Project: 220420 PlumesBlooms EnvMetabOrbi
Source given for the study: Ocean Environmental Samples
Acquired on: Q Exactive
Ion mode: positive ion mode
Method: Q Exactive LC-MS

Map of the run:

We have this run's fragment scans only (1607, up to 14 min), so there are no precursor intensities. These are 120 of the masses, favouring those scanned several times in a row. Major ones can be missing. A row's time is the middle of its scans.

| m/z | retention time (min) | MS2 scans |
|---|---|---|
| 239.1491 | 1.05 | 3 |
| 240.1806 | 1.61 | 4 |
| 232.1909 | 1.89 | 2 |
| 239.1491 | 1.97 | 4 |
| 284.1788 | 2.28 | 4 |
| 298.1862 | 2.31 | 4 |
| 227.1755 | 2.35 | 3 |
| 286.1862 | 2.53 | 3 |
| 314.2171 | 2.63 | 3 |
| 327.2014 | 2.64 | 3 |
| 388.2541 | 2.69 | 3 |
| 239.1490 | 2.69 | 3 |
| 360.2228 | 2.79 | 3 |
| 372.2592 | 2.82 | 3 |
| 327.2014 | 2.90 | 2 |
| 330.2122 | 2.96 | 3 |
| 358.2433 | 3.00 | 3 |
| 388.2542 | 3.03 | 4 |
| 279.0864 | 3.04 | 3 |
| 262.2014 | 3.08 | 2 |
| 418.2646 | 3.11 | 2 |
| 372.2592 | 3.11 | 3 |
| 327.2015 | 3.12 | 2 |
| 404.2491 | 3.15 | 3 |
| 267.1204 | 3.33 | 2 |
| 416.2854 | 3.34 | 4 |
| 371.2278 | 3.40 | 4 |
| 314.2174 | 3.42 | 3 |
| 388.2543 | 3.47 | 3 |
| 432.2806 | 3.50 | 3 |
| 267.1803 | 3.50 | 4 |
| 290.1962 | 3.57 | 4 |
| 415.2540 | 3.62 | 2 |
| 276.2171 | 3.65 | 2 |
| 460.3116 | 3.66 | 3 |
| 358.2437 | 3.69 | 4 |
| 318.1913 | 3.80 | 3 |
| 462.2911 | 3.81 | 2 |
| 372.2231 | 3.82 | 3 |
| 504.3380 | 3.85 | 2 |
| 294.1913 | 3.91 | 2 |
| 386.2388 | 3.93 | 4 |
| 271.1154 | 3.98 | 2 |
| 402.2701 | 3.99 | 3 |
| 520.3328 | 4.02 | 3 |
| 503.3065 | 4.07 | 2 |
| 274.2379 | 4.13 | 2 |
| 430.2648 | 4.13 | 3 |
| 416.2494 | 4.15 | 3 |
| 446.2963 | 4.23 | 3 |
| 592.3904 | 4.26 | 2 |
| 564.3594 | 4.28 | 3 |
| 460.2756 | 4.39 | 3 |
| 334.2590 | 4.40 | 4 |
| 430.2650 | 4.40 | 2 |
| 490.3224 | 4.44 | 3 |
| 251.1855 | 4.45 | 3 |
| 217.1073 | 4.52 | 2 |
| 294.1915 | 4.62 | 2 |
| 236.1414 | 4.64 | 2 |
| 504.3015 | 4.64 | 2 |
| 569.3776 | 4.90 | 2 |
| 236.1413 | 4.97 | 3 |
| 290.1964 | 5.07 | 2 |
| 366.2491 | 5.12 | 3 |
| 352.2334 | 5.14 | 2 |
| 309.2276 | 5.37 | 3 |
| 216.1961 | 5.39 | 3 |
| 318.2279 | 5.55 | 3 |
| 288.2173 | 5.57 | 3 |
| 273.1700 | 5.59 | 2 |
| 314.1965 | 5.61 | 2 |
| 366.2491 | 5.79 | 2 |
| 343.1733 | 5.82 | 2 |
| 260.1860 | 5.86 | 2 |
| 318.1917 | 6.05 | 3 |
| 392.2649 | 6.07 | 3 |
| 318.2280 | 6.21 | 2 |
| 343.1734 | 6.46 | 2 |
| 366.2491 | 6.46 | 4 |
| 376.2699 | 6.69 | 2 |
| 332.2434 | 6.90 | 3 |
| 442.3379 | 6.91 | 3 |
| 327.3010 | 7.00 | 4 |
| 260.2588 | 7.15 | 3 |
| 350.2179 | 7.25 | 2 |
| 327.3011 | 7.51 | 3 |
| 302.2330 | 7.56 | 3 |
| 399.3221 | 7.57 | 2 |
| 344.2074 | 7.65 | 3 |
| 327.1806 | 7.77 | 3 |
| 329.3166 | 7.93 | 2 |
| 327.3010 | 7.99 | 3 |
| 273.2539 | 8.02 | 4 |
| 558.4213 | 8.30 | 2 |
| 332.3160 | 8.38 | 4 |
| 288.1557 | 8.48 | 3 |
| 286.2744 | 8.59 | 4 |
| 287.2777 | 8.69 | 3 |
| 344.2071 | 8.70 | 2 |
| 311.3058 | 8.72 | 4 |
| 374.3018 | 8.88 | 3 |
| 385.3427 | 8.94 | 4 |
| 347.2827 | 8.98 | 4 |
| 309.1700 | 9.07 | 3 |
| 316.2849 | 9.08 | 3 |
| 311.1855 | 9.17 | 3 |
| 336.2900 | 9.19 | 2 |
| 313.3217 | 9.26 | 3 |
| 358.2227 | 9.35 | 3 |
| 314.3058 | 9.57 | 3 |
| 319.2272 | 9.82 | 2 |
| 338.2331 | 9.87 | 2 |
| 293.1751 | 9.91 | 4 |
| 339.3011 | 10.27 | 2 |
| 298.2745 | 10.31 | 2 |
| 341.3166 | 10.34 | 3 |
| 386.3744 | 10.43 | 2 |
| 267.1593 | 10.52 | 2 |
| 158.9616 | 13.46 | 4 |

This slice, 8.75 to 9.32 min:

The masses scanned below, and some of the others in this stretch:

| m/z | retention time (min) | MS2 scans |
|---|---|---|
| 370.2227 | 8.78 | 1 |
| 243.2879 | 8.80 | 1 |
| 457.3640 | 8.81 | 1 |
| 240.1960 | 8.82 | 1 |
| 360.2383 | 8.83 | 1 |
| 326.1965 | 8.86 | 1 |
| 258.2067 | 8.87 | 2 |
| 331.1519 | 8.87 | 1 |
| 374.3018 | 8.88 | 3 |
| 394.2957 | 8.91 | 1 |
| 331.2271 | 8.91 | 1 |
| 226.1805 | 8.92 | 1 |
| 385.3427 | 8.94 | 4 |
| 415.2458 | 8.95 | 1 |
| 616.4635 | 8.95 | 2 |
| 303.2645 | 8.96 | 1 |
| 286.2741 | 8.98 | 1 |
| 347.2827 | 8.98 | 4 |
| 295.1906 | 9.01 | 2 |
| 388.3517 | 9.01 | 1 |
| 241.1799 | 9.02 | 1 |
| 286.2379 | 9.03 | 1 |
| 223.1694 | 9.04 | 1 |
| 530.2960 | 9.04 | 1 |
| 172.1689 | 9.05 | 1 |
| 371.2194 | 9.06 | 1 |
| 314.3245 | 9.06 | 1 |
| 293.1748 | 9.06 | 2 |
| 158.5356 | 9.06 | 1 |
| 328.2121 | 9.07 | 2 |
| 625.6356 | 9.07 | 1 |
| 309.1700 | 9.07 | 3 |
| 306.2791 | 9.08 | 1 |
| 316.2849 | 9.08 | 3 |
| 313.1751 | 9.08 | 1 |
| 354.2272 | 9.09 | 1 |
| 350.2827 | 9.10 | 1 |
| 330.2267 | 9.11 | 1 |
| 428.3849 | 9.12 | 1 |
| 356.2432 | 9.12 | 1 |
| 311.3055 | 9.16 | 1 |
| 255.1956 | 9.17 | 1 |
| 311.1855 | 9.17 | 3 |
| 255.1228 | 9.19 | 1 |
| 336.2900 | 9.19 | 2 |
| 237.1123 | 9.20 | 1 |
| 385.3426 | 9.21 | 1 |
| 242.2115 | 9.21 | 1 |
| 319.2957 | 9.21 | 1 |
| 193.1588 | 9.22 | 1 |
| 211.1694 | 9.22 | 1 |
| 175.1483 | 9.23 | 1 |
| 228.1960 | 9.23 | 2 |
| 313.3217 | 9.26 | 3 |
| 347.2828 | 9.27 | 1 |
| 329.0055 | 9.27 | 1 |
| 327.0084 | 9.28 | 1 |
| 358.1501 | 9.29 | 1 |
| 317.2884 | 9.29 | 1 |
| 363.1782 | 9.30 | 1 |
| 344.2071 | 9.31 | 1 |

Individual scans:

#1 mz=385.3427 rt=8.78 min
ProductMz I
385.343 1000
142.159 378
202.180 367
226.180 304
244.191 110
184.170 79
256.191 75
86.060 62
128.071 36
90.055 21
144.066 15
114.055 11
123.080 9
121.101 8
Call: Likely formula C22H44N2O3 ([M+H]+, ion C22H45N2O3+). Estimated probability 0.93.
Peaks:
- 86.060: C4H8NO+
- 90.055: C3H8NO2+
- 128.071: C6H10NO2+
- 142.159: C9H20N+
- 184.170: C11H22NO+
- 202.180: C11H24NO2+ loss of C11H21NO
- 226.180: C13H24NO2+ loss of C9H21NO
- 244.191: C13H26NO3+ loss of C9H19N
- 256.191: C14H26NO3+ loss of C8H19N
- 385.343: C22H45N2O3+ precursor

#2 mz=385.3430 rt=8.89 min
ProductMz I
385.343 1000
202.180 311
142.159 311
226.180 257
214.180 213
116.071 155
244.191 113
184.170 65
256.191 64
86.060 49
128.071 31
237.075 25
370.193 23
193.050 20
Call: Likely formula C22H44N2O3 ([M+H]+, ion C22H45N2O3+). Estimated probability 0.98.
Peaks:
- 86.060: C4H8NO+
- 116.071: C5H10NO2+
- 128.071: C6H10NO2+
- 142.159: C9H20N+
- 184.170: C11H22NO+
- 202.180: C11H24NO2+ loss of C11H21NO
- 214.180: C12H24NO2+ loss of C10H21NO
- 226.180: C13H24NO2+ loss of C9H21NO
- 244.191: C13H26NO3+ loss of C9H19N
- 256.191: C14H26NO3+ loss of C8H19N
- 385.343: C22H45N2O3+ precursor

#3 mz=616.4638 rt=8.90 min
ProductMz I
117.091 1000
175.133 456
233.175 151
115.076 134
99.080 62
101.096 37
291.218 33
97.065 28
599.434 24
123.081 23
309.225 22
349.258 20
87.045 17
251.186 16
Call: PPG (10), CC(O)COC(C)COC(C)COC(C)COC(C)COC(C)COC(C)COC(C)COC(C)COC(C)CO or a close isomer (C30H62O11, [M+NH4]+). Estimated probability 0.95. Class: Organooxygen compounds.
Peaks:
- 99.080: C6H11O+
- 115.076: C6H11O2+
- 117.091: C6H13O2+
- 175.133: C9H19O3+
- 233.175: C12H25O4+
Chance of each structure for C30H62O11 [M+NH4]+:
- PPG (10), CC(O)COC(C)COC(C)COC(C)COC(C)COC(C)COC(C)COC(C)COC(C)COC(C)CO, p=0.48
- CC(O)COC(C)COC(C)COC(C)COC(C)COCC(C)OCC(C)OCC(C)OCC(C)OCC(C)O, p=0.10
- none of these, p=0.42

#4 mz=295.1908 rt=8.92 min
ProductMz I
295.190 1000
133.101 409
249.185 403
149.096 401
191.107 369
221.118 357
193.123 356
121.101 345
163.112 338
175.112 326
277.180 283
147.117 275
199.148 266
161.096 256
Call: Ion formula C17H27O4+; adduct and structure open. Estimated probability 1.00.
Peaks:
- 121.101: C9H13+ loss of C8H14O4
- 133.101: C10H13+ loss of C7H14O4
- 147.117: C11H15+ loss of C6H12O4
- 149.096: C10H13O+ loss of C7H14O3
- 161.096: C11H13O+ loss of C6H14O3
- 163.112: C11H15O+ loss of C6H12O3
- 175.112: C12H15O+ loss of C5H12O3
- 191.107: C12H15O2+ loss of C5H12O2
- 193.123: C12H17O2+ loss of C5H10O2
- 199.148: C15H19+
- 221.118: C13H17O3+ loss of C4H10O
- 249.185: C16H25O2+ loss of CH2O2
- 277.180: C17H25O3+ loss of H2O
- 295.190: C17H27O4+ precursor

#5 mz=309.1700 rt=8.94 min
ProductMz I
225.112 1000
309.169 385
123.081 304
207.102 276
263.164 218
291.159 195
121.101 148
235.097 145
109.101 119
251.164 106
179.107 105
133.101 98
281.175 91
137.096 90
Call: Ion formula C17H25O5+; adduct and structure open. Estimated probability 0.98.
Peaks:
- 109.101: C8H13+
- 121.101: C9H13+ loss of C8H12O5
- 123.081: C8H11O+ loss of C9H14O4
- 133.101: C10H13+ loss of C7H12O5
- 137.096: C9H13O+ loss of C8H12O4
- 179.107: C11H15O2+ loss of C6H10O3
- 207.102: C12H15O3+ loss of C5H10O2
- 225.112: C12H17O4+ loss of C5H8O
- 235.097: C13H15O4+ loss of C4H10O
- 251.164: C15H23O3+ loss of C2H2O2
- 263.164: C16H23O3+ loss of CH2O2
- 281.175: C16H25O4+ loss of CO
- 291.159: C17H23O4+ loss of H2O
- 309.169: C17H25O5+ precursor

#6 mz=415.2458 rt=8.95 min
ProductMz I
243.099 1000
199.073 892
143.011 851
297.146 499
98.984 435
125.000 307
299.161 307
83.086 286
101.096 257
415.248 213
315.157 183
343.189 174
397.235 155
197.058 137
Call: [M+H]+ of C18H39O8P; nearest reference C(CCC)OCCOP(=O)(OCCOCCCC)OCCOCCC(C)O, or a close isomer.
Peaks:
- 83.086: C6H11+
- 98.984: H4O4P+
- 101.096: C6H13O+
- 125.000: C2H6O4P+
- 143.011: C2H8O5P+
- 197.058: C6H14O5P+
- 199.073: C6H16O5P+
- 243.099: C8H20O6P+ loss of C10H20O2
- 297.146: C12H26O6P+ loss of C6H14O2
- 299.161: C12H28O6P+ loss of C6H12O2
- 315.157: C12H28O7P+ loss of C6H12O
- 343.189: C14H32O7P+ loss of C4H8O
- 397.235: C18H38O7P+ loss of H2O
- 415.248: C18H40O8P+ precursor

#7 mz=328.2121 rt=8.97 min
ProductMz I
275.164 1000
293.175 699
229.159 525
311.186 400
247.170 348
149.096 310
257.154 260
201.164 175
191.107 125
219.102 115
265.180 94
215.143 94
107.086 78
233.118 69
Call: Likely formula C17H26O5 ([M+NH4]+, ion C17H30NO5+). Estimated probability 1.00.
Peaks:
- 107.086: C8H11+
- 149.096: C10H13O+ loss of C7H17NO4
- 201.164: C15H21+
- 215.143: C15H19O+
- 229.159: C16H21O+
- 233.118: C14H17O3+
- 247.170: C16H23O2+
- 257.154: C17H21O2+
- 265.180: C16H25O3+ loss of CH5NO2
- 275.164: C17H23O3+ loss of 2 H2O + NH3
- 293.175: C17H25O4+ loss of H2O + NH3
- 311.186: C17H27O5+ loss of NH3

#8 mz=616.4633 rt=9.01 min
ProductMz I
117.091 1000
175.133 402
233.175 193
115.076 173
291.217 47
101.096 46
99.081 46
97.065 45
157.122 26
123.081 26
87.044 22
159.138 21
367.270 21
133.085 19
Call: PPG (10), CC(O)COC(C)COC(C)COC(C)COC(C)COC(C)COC(C)COC(C)COC(C)COC(C)CO or a close isomer (C30H62O11, [M+NH4]+). Estimated probability 0.95.
Peaks:
- 97.065: C6H9O+
- 99.081: C6H11O+
- 101.096: C6H13O+
- 115.076: C6H11O2+
- 117.091: C6H13O2+
- 175.133: C9H19O3+
- 233.175: C12H25O4+
- 291.217: C15H31O5+
Chance of each structure for C30H62O11 [M+NH4]+:
- PPG (10), CC(O)COC(C)COC(C)COC(C)COC(C)COC(C)COC(C)COC(C)COC(C)COC(C)CO, p=0.48
- CC(O)COC(C)COC(C)COC(C)COC(C)COCC(C)OCC(C)OCC(C)OCC(C)OCC(C)O, p=0.10
- none of these, p=0.42

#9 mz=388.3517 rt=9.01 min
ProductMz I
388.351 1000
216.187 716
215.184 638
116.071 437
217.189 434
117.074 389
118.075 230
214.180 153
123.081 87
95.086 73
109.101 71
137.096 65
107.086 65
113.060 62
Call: Low-mass fragments fit 137.096 C9H13O+, 123.081 C8H11O+, 116.071 C5H10NO2+, 113.060 C6H9O2+, 109.101 C8H13+, 107.086 C8H11+, 95.086 C7H11+.

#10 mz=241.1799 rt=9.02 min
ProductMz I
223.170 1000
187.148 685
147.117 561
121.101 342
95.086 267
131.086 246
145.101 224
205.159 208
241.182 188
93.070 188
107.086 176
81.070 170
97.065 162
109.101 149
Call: A weak lead: FA 14:2;O, C14H24O3, [M+H]+. Estimated probability 0.51.
Peaks:
- 81.070: C6H9+ loss of C8H16O3
- 93.070: C7H9+ loss of C7H16O3
- 95.086: C7H11+ loss of C7H14O3
- 97.065: C6H9O+ loss of C8H16O2
- 107.086: C8H11+ loss of C6H14O3
- 109.101: C8H13+ loss of C6H12O3
- 121.101: C9H13+ loss of C5H12O3
- 131.086: C10H11+
- 145.101: C11H13+
- 147.117: C11H15+
- 187.148: C14H19+ loss of 3 H2O
- 205.159: C14H21O+ loss of 2 H2O
- 223.170: C14H23O2+ loss of H2O
- 241.182: C14H25O3+ precursor

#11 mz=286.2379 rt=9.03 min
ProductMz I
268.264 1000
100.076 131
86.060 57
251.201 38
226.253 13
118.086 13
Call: Best ion formula, uncertain: C16H32NO3+. Much of the strong signal is not assigned to this ion.

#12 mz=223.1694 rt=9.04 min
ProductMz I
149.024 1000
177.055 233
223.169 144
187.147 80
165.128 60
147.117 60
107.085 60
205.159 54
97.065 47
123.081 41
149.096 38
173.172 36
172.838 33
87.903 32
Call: Ion formula C14H23O2+; adduct and structure open. This scan alone may not settle the call. Much of the strong signal is not assigned to this ion.

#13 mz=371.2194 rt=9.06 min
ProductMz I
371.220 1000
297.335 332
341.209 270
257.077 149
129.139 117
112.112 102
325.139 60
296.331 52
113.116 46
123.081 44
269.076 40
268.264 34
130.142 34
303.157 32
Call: Best ion formula, uncertain: C21H32NaO4+. This scan alone may not settle the call.

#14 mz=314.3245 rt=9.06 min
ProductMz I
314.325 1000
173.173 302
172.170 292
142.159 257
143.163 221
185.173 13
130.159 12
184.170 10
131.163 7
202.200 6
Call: Best ion formula, uncertain: C19H41N2O+. What was isolated is the M+1 isotope of that ion. Estimated probability 0.56.

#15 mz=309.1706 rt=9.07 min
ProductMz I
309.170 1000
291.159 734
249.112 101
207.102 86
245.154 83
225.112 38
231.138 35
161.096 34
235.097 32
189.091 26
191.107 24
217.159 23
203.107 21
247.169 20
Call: Ion formula C17H25O5+; adduct and structure open. Estimated probability 1.00.
Peaks:
- 161.096: C11H13O+ loss of C6H12O4
- 207.102: C12H15O3+ loss of C5H10O2
- 225.112: C12H17O4+ loss of C5H8O
- 231.138: C15H19O2+ loss of C2H6O3
- 235.097: C13H15O4+ loss of C4H10O
- 245.154: C16H21O2+ loss of CH2O2 + H2O
- 249.112: C14H17O4+ loss of C3H8O
- 291.159: C17H23O4+ loss of H2O
- 309.170: C17H25O5+ precursor

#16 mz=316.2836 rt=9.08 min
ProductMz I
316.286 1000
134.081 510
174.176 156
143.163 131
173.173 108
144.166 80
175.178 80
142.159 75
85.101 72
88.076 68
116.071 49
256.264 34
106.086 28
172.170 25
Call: Ion formula C18H38NO3+; adduct and structure open. Estimated probability 0.94.
Peaks:
- 85.101: C6H13+
- 88.076: C4H10NO+
- 106.086: C4H12NO2+
- 116.071: C5H10NO2+
- 134.081: C5H12NO3+ loss of C13H26
- 142.159: C9H20N+ loss of C9H18O3
- 172.170: C10H22NO+ loss of C8H16O2
- 256.264: C16H34NO+ loss of C2H4O2
- 316.286: C18H38NO3+ precursor

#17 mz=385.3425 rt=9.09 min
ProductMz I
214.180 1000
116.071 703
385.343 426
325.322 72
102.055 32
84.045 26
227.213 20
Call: Likely formula C22H44N2O3 ([M+H]+, ion C22H45N2O3+). Estimated probability 0.99.
Peaks:
- 116.071: C5H10NO2+
- 214.180: C12H24NO2+ loss of C10H21NO
- 325.322: C20H41N2O+ loss of C2H4O2
- 385.343: C22H45N2O3+ precursor

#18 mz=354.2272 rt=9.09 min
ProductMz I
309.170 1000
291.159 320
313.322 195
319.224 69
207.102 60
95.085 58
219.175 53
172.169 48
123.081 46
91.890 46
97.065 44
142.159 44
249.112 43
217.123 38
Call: Likely formula C19H28O5 ([M+NH4]+, ion C19H32NO5+). This scan alone may not settle the call. Estimated probability 0.70.
Peaks:
- 95.085: C7H11+
- 97.065: C6H9O+
- 123.081: C8H11O+
- 172.169: C10H22NO+ loss of C9H10O4
- 207.102: C12H15O3+ loss of C7H17NO2
- 219.175: C15H23O+ loss of C4H9NO4
- 291.159: C17H23O4+
- 309.170: C17H25O5+ loss of C2H7N

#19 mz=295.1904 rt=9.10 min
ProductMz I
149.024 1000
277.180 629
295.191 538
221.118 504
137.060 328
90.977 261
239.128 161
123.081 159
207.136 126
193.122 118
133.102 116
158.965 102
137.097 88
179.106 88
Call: Likely formula C17H26O4 ([M+H]+, ion C17H27O4+). Estimated probability 0.84.
Peaks:
- 123.081: C8H11O+ loss of C9H16O3
- 133.102: C10H13+ loss of C7H14O4
- 137.060: C8H9O2+ loss of C9H18O2
- 137.097: C9H13O+ loss of C8H14O3
- 149.024: C8H5O3+
- 179.106: C11H15O2+ loss of C6H12O2
- 193.122: C12H17O2+ loss of C5H10O2
- 221.118: C13H17O3+ loss of C4H10O
- 239.128: C13H19O4+ loss of C4H8
- 277.180: C17H25O3+ loss of H2O
- 295.191: C17H27O4+ precursor

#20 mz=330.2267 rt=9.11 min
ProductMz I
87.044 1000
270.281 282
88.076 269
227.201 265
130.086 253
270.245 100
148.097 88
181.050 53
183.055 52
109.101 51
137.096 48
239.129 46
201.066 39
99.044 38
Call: Best ion formula, uncertain: C17H32NO5+. This scan alone may not settle the call. Estimated probability 0.58.
Peaks:
- 87.044: C4H7O2+
- 109.101: C8H13+
- 137.096: C9H13O+ loss of C8H19NO4
- 181.050: C9H9O4+
- 227.201: C14H27O2+ loss of C3H5NO3

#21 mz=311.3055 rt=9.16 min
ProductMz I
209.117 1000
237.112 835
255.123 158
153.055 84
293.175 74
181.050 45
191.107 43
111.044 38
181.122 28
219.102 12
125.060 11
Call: Best ion formula, uncertain: C19H39N2O+. This scan alone may not settle the call. Much of the strong signal is not assigned to this ion.

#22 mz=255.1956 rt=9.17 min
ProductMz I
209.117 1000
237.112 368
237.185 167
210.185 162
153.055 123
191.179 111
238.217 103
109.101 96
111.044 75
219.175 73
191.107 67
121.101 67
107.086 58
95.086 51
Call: Ion formula C15H27O3+; adduct and structure open. Much of the strong signal is not assigned to this ion.

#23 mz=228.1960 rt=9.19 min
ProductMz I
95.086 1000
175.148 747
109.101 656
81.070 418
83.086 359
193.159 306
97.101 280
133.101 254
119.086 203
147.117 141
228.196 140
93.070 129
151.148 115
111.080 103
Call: Ion formula C13H26NO2+; adduct and structure open. Estimated probability 1.00.
Peaks:
- 81.070: C6H9+ loss of C7H17NO2
- 83.086: C6H11+ loss of C7H15NO2
- 93.070: C7H9+
- 95.086: C7H11+ loss of C6H15NO2
- 97.101: C7H13+ loss of C6H13NO2
- 109.101: C8H13+ loss of C5H13NO2
- 111.080: C7H11O+ loss of C6H15NO
- 119.086: C9H11+
- 133.101: C10H13+
- 147.117: C11H15+
- 151.148: C11H19+ loss of C2H7NO2
- 175.148: C13H19+ loss of 2 H2O + NH3
- 193.159: C13H21O+ loss of H2O + NH3
- 228.196: C13H26NO2+ precursor

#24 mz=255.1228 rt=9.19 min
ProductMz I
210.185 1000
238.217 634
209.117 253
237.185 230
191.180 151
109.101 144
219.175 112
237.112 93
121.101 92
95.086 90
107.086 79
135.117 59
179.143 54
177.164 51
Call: Ion formula C13H19O5+; adduct and structure open. This scan alone may not settle the call. Much of the strong signal is not assigned to this ion.

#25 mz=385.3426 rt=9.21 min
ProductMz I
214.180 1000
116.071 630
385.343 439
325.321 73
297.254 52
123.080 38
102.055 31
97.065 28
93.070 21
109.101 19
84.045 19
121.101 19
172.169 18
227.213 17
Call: Likely formula C22H44N2O3 ([M+H]+, ion C22H45N2O3+). Estimated probability 0.99.
Peaks:
- 116.071: C5H10NO2+
- 214.180: C12H24NO2+ loss of C10H21NO
- 297.254: C17H33N2O2+ loss of C5H12O
- 325.321: C20H41N2O+ loss of C2H4O2
- 385.343: C22H45N2O3+ precursor

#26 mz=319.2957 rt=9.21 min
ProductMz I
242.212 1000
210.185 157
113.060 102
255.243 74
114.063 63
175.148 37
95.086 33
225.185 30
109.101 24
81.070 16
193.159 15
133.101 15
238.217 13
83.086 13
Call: Tentative formulas, best first: C17H39N2O3+, score 0.21. Low-mass fragments fit 113.060 C6H9O2+.

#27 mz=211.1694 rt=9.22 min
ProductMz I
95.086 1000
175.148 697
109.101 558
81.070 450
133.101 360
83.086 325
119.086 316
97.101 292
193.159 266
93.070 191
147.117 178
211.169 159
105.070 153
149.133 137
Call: Level 3: related to the [M+H-H2O]+ ion of 3-hydroxylauric acid, CCCCCCCCCC(O)CC(=O)O, with +C (+12.0000 Da). 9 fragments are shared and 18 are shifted. Ion formula C13H23O2+. Treat the relationship as a lead only.
Peaks:
- 81.070: C6H9+ loss of C7H14O2
- 83.086: C6H11+ loss of C7H12O2
- 93.070: C7H9+ loss of C6H14O2
- 95.086: C7H11+ loss of C6H12O2
- 97.101: C7H13+ loss of C6H10O2
- 105.070: C8H9+
- 109.101: C8H13+ loss of C5H10O2
- 133.101: C10H13+
- 147.117: C11H15+
- 149.133: C11H17+ loss of C2H6O2
- 175.148: C13H19+ loss of 2 H2O
- 193.159: C13H21O+ loss of H2O
- 211.169: C13H23O2+ precursor

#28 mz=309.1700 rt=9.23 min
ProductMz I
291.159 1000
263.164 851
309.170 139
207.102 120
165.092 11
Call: Likely formula C17H24O5 ([M+H]+, ion C17H25O5+). Estimated probability 0.93.
Peaks:
- 207.102: C12H15O3+ loss of C5H10O2
- 263.164: C16H23O3+ loss of CH2O2
- 291.159: C17H23O4+ loss of H2O
- 309.170: C17H25O5+ precursor

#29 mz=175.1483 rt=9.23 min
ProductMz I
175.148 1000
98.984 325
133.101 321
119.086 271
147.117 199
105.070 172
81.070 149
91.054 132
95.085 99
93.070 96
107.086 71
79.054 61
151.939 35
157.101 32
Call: Ion formula C13H19+; adduct and structure open. Estimated probability 0.98.
Peaks:
- 79.054: C6H7+ loss of C7H12
- 81.070: C6H9+ loss of C7H10
- 91.054: C7H7+ loss of C6H12
- 93.070: C7H9+ loss of C6H10
- 95.085: C7H11+ loss of C6H8
- 105.070: C8H9+ loss of C5H10
- 107.086: C8H11+ loss of C5H8
- 119.086: C9H11+ loss of C4H8
- 133.101: C10H13+ loss of C3H6
- 147.117: C11H15+ loss of C2H4
- 175.148: C13H19+ precursor
Chance of each structure for C13H20O [M+H-H2O]+:
- Ionone, CC(=O)C=CC1C(C)=CCCC1(C)C, p=0.10
- 2,4,7-Tridecatrienal, CCCCCC=CCC=CC=CC=O, p=0.06
- CCC=CC=CC=CC=CC(O)CC (in silico), p=0.04
- 6-prop-1-en-2-yl-2,3,4,4a,5,6,7,8-octahydronaphthalen-2-ol, C=C(C)C1CCC2=CC(O)CCC2C1, p=0.04
- C=CC=CCC(O)C=CC=CCCC (in silico), p=0.03
- none of these, p=0.73

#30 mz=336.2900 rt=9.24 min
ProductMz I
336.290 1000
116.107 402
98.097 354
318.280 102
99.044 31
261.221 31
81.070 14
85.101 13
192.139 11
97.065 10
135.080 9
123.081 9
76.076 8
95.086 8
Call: Likely formula C21H37NO2 ([M+H]+, ion C21H38NO2+). Estimated probability 0.96.
Peaks:
- 98.097: C6H12N+
- 99.044: C5H7O2+
- 116.107: C6H14NO+
- 261.221: C18H29O+ loss of C3H9NO
- 318.280: C21H36NO+ loss of H2O
- 336.290: C21H38NO2+ precursor

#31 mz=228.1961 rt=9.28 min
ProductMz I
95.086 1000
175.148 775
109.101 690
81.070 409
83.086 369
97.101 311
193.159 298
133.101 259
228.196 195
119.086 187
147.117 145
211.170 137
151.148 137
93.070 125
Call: Ion formula C13H26NO2+; adduct and structure open. Estimated probability 1.00.
Peaks:
- 81.070: C6H9+ loss of C7H17NO2
- 83.086: C6H11+ loss of C7H15NO2
- 93.070: C7H9+
- 95.086: C7H11+ loss of C6H15NO2
- 97.101: C7H13+ loss of C6H13NO2
- 109.101: C8H13+ loss of C5H13NO2
- 119.086: C9H11+
- 133.101: C10H13+
- 147.117: C11H15+
- 151.148: C11H19+ loss of C2H7NO2
- 175.148: C13H19+ loss of 2 H2O + NH3
- 193.159: C13H21O+ loss of H2O + NH3
- 211.170: C13H23O2+ loss of NH3
- 228.196: C13H26NO2+ precursor

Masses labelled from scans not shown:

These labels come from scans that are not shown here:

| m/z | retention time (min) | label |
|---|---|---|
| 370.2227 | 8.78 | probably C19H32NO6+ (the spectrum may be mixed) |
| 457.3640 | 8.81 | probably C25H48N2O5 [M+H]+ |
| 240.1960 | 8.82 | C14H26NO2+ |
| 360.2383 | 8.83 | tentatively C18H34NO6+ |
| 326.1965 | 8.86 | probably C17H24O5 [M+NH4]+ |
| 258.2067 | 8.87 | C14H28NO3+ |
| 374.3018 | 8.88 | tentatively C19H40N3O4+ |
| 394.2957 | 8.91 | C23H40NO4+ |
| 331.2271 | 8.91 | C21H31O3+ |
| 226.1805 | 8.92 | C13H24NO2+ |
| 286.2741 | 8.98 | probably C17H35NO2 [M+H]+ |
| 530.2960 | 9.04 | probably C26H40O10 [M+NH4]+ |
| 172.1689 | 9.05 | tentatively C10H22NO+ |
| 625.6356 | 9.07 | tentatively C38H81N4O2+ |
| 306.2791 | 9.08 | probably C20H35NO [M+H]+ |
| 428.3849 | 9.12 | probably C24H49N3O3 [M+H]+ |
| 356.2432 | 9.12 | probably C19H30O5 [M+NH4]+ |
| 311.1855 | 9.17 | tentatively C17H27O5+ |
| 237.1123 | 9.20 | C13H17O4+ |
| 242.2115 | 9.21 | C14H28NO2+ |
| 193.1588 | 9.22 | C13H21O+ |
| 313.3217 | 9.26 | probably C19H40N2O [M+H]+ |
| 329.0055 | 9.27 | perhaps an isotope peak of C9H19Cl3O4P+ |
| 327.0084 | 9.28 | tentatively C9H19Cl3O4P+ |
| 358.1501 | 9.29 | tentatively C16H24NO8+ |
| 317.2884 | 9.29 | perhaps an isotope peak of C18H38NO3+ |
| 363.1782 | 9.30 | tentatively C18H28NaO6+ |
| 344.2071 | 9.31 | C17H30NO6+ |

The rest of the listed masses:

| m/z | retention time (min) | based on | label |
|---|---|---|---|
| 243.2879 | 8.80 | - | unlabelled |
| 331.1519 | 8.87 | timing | probably [M+Na]+ of the molecule that gives 326.1965 (C17H24O5) |
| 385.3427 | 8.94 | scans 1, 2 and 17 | probably C22H44N2O3 [M+H]+ |
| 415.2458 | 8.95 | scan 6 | tentatively CCCCOCCOP(=O)(OCCOCCCC)OCCOCCC(C)O or an isomer, C18H39O8P [M+H]+, usually a lab contaminant |
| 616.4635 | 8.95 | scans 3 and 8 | PPG (10) or an isomer, C30H62O11 [M+NH4]+, usually a lab contaminant |
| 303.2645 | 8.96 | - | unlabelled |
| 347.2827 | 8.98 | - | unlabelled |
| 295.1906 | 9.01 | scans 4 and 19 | probably C17H26O4 [M+H]+ |
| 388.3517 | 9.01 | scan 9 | unlabelled |
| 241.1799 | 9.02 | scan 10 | tentatively FA 14:2;O, C14H24O3 [M+H]+ |
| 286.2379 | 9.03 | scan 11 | tentatively C16H32NO3+ (the spectrum may be mixed) |
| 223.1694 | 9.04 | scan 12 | probably C14H23O2+ (the spectrum may be mixed) |
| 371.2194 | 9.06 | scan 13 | tentatively C21H32NaO4+ |
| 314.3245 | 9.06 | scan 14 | perhaps an isotope peak of C19H41N2O+ |
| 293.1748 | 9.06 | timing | probably [M+H-H2O]+ of the molecule that gives 328.2121 (C17H26O5) |
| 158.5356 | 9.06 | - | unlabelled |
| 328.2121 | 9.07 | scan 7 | probably C17H26O5 [M+NH4]+ |
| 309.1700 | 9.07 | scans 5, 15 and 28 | probably C17H24O5 [M+H]+ |
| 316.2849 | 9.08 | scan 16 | C18H38NO3+ |
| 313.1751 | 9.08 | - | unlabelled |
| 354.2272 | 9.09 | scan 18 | probably C19H28O5 [M+NH4]+ |
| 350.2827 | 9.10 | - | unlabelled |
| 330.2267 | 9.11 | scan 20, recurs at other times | tentatively C17H32NO5+ (perhaps background, or a peak's tail) |
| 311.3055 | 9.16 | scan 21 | tentatively C19H39N2O+ (the spectrum may be mixed) |
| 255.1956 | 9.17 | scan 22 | probably C15H27O3+ (the spectrum may be mixed) |
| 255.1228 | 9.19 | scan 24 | probably C13H19O5+ (the spectrum may be mixed) |
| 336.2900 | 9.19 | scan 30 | probably C21H37NO2 [M+H]+ |
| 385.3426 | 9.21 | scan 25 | probably C22H44N2O3 [M+H]+ |
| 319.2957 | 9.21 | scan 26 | unlabelled |
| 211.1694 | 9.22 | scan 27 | C13H23O2+ |
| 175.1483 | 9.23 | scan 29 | C13H19+ |
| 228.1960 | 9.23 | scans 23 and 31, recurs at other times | C13H26NO2+ (perhaps background, or a peak's tail) |
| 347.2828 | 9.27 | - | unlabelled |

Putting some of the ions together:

- At 8.86 min, 2 masses probably come from one molecule, C17H24O5: 326.1965 [M+NH4]+ and 331.1519 [M+Na]+.
- At 9.07 min, 2 masses probably come from one molecule, C17H26O5: 328.2121 [M+NH4]+ and 293.1748 [M+H-H2O]+.